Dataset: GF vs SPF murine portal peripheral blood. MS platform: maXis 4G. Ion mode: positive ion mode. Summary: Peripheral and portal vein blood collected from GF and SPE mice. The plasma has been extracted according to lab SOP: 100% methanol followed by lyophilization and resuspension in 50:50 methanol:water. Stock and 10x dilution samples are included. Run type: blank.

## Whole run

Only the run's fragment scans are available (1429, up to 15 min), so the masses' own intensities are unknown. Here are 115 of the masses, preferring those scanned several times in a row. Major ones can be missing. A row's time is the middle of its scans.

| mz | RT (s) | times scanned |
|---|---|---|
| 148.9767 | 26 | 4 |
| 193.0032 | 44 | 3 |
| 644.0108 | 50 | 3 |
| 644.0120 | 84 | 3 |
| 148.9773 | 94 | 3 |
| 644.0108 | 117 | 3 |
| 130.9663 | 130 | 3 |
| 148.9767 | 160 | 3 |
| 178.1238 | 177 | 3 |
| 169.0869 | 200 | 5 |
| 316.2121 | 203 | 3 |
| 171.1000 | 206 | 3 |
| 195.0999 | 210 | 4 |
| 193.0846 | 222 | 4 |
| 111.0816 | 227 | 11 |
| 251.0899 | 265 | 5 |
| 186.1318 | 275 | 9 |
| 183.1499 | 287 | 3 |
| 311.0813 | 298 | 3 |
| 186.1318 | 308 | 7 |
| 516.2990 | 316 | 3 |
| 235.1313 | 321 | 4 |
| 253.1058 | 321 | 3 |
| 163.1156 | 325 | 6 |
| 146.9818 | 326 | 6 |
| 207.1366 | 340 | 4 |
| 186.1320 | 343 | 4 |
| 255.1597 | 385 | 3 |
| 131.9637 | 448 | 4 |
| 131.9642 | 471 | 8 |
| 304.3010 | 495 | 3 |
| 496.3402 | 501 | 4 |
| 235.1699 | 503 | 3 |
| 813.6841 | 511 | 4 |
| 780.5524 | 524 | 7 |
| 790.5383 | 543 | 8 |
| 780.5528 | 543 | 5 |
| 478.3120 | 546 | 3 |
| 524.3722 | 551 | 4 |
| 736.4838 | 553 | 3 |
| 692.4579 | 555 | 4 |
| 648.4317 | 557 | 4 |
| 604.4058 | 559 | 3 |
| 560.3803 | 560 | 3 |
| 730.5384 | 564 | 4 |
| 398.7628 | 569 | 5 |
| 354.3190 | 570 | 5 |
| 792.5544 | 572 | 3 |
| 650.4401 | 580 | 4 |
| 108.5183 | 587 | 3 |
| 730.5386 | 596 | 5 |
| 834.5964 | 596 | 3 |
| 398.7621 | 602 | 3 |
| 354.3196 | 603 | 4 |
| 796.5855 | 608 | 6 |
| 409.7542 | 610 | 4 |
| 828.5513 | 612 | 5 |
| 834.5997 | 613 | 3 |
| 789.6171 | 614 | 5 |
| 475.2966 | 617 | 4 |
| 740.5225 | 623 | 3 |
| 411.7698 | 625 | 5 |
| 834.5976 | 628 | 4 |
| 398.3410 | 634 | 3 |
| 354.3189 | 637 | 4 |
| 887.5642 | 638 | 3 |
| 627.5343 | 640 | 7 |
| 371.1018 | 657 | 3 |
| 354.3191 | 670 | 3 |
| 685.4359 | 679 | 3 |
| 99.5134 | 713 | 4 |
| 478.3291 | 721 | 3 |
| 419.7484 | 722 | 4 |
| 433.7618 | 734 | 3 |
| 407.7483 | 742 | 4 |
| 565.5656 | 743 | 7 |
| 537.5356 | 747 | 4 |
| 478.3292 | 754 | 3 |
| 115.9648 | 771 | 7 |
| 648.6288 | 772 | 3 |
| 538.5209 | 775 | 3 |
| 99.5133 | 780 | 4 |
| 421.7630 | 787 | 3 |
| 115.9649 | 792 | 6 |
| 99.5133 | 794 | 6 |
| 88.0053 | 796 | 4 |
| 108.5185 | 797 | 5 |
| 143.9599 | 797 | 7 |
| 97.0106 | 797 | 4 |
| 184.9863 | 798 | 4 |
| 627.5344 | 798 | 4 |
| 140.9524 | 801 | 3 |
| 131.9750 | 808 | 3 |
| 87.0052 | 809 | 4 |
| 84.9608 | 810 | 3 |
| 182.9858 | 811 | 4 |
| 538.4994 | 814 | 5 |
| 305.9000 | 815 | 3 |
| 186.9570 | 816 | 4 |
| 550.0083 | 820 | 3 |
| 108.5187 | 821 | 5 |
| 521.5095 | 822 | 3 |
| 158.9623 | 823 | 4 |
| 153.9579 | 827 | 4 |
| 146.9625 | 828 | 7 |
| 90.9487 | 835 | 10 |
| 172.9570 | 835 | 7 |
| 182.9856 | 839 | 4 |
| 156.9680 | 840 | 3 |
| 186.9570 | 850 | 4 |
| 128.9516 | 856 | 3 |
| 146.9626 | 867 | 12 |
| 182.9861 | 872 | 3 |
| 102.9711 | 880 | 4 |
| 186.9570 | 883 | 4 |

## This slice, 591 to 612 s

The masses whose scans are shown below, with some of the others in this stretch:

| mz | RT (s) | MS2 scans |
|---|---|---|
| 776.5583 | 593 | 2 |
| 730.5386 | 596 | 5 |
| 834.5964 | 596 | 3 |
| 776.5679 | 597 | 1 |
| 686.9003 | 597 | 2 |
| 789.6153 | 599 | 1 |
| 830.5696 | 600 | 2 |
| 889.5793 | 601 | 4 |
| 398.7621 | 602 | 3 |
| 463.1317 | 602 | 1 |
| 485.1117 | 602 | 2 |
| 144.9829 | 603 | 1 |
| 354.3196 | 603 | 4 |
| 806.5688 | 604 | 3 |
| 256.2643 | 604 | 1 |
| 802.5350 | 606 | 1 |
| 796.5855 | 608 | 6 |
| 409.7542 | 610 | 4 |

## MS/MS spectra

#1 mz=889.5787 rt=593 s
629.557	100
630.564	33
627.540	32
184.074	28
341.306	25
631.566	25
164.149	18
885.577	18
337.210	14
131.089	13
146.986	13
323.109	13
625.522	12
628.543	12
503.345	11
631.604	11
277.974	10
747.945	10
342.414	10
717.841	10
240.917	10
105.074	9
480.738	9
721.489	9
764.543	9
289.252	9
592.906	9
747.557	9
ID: A weak lead: PI 38:3, C47H85O13P, [M+H]+. Confidence 0.65.
Peak assignments:
- 747.557: C41H80O9P+
- 631.604: C42H79O3+
- 630.564: C41H74O4+•
- 629.557: C41H73O4+
- 627.540: C41H71O4+
- 341.306: C21H41O3+
- 323.109: C23H15O2+

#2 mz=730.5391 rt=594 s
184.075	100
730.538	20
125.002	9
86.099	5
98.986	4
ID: PC 32:2, C40H76NO8P, [M+H]+; phosphatidylcholine by its class-specific fragments. Sum composition; the individual chains are not resolved.
Peak assignments:
- 730.538: C40H77NO8P+ precursor
- 184.075: C5H15NO4P+
- 125.002: C2H6O4P+

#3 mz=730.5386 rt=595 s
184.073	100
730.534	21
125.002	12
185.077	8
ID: phosphatidylcholine; PC 32:2; C40H76NO8P; [M+H]+.

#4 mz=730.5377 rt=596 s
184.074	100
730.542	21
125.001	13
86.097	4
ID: Level 3: PC 32:2 | C40H76NO8P | [M+H]+.
Peak assignments:
- 730.542: C40H77NO8P+ precursor
- 184.074: C5H15NO4P+
- 125.001: C2H6O4P+
- 86.097: C5H12N+

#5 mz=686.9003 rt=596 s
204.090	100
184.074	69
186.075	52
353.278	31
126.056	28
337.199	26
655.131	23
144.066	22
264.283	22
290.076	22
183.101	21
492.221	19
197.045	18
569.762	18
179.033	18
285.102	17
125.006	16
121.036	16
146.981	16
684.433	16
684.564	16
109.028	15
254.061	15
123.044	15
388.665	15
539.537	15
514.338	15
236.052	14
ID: No confident formula. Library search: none.

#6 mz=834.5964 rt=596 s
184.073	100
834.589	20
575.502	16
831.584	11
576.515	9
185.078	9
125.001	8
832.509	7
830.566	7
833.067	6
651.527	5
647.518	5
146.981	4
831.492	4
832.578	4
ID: Best ion formula, uncertain: C48H85NO8P+.

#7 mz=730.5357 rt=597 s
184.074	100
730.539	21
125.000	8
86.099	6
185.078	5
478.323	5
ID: PC 32:2, C40H76NO8P, [M+H]+; phosphatidylcholine by its class-specific fragments.
Peak assignments:
- 730.539: C40H77NO8P+ precursor
- 184.074: C5H15NO4P+
- 125.000: C2H6O4P+

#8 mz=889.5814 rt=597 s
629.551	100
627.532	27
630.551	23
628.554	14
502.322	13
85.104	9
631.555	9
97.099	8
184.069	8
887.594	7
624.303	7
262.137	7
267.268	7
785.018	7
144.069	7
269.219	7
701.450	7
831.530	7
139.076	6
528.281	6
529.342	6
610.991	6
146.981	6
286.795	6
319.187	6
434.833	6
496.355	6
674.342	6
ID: C47H86O13P+; most likely C47H85O13P as [M+H]+. No structure assigned. Confidence 0.75. Class: Glycerophospholipids.
Peak assignments:
- 629.551: C41H73O4+
- 529.342: C28H49O9+
- 139.076: C8H11O2+

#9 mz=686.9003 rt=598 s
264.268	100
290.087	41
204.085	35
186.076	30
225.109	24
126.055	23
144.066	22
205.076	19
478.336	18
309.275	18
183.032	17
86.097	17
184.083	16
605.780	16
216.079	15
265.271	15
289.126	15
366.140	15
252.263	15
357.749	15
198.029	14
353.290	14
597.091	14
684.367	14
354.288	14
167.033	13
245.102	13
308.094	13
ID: No confident formula. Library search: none.

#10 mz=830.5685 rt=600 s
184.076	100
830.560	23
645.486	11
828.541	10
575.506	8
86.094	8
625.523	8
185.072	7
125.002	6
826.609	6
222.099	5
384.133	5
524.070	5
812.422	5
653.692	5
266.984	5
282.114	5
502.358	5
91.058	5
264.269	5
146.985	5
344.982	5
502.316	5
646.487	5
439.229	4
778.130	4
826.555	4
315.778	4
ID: C48H81NO8P+; most likely C48H80NO8P as [M+H]+. No structure assigned. Confidence 0.81. Class: Glycerophospholipids.
Peak assignments:
- 645.486: C36H70O7P+
- 575.506: C37H67O4+
- 502.358: C30H48NO5+
- 282.114: C17H16NO3+
- 264.269: C18H34N+
- 184.076: C5H15NO4P+
- 146.985: C4H4O4P+

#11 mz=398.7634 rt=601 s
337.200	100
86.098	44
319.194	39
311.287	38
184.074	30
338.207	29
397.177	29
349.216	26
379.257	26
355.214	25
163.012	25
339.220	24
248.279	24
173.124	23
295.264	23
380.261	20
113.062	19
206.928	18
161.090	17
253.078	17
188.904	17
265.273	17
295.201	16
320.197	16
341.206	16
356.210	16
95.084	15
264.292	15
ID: No confident formula. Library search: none.

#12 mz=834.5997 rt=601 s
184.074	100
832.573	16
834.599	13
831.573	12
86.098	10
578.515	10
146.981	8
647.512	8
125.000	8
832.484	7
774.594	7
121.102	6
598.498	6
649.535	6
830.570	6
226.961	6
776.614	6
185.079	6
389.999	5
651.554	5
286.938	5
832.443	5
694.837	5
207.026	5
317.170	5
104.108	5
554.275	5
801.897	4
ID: Probably PC 40:6, C48H84NO8P, as [M+H]+. Confidence 0.88.
Peak assignments:
- 834.599: C48H85NO8P+ precursor
- 598.498: C35H69NO4P+
- 578.515: C36H68NO4+
- 184.074: C5H15NO4P+
- 125.000: C2H6O4P+
- 121.102: C9H13+
- 104.108: C5H14NO+

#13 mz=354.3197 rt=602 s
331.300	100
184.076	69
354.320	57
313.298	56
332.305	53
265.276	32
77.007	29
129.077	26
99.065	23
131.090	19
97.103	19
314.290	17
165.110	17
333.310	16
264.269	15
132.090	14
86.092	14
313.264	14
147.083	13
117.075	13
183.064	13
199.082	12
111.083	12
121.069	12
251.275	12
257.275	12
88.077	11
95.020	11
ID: No confident formula. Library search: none.

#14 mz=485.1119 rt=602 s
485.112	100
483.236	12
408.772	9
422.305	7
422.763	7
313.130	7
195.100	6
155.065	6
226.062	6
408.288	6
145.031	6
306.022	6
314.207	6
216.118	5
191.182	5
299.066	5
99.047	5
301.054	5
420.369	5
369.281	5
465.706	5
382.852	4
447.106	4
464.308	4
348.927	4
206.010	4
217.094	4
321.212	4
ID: Best ion formula, uncertain: C23H21F3N2NaO3S+. This ion alone may not settle the call.

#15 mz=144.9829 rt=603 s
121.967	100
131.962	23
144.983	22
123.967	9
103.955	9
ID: Reads as inorganic or metal-containing ion. Confidence 0.80.

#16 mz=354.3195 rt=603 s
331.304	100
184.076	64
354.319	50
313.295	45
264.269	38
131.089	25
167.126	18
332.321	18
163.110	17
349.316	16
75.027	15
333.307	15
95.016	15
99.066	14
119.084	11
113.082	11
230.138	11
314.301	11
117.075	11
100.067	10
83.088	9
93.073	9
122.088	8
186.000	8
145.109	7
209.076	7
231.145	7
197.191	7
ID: No confident formula. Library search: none.

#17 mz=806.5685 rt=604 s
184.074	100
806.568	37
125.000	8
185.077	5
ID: [M+H]+ of PC 38:6, C46H80NO8P. Confidence 0.95.
Peak assignments:
- 806.568: C46H81NO8P+ precursor
- 184.074: C5H15NO4P+
- 125.000: C2H6O4P+

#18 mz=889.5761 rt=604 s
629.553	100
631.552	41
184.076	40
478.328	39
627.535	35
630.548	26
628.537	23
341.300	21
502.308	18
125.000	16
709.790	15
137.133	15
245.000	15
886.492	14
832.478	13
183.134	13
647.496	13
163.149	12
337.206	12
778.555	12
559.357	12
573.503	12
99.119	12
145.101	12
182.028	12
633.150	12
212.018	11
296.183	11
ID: No confident formula. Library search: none.

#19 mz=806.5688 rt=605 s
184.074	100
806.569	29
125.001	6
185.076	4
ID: C46H81NO8P+; most likely C46H80NO8P as [M+H]+. No structure assigned. Confidence 0.94. Class: Glycerophospholipids.
Peak assignments:
- 806.569: C46H81NO8P+ precursor
- 184.074: C5H15NO4P+
- 125.001: C2H6O4P+

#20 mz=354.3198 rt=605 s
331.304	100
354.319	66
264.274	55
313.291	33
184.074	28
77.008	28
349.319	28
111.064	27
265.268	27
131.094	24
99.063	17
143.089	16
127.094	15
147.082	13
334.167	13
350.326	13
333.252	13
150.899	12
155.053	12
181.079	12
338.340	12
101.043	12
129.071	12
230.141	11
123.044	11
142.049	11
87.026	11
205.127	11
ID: No confident formula. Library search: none.

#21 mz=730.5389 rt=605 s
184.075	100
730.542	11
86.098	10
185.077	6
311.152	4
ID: phosphatidylcholine; PC 32:2; C40H76NO8P; [M+H]+.
Peak assignments:
- 730.542: C40H77NO8P+ precursor
- 184.075: C5H15NO4P+
- 86.098: C5H12N+

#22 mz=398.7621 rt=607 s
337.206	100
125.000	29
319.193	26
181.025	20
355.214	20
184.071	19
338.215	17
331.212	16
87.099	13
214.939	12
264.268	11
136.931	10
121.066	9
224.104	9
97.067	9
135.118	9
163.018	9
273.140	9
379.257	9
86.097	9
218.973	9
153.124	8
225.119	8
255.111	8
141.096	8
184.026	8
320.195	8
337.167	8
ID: No confident formula. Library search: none.

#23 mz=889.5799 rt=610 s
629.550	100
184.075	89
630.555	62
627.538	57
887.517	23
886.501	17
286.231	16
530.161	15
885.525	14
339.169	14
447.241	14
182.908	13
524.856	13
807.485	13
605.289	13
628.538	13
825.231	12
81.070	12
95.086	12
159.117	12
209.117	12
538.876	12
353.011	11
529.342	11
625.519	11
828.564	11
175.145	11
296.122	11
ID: No confident formula. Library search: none.

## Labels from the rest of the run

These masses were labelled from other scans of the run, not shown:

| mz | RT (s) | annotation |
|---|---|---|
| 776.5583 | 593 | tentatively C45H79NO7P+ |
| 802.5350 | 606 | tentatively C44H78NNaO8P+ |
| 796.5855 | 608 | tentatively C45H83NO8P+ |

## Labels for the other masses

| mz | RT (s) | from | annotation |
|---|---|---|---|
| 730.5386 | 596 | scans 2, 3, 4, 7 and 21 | PC 32:2, C40H76NO8P [M+H]+ |
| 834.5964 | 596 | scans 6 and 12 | likely PC 40:6, C48H84NO8P [M+H]+ |
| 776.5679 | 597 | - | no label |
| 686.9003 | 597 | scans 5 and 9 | no label |
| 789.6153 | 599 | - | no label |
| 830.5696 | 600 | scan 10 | probably C48H80NO8P [M+H]+ |
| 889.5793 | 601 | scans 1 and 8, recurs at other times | tentatively PI 38:3, C47H85O13P [M+H]+ (perhaps background, or a peak's tail) |
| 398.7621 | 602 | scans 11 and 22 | no label |
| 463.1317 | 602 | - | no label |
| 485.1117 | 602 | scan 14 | tentatively C23H21F3N2NaO3S+ |
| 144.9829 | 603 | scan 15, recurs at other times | probably an inorganic or metal-containing ion (perhaps background, or a peak's tail) |
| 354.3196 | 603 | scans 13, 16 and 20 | no label |
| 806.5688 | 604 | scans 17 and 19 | PC 38:6, C46H80NO8P [M+H]+ |
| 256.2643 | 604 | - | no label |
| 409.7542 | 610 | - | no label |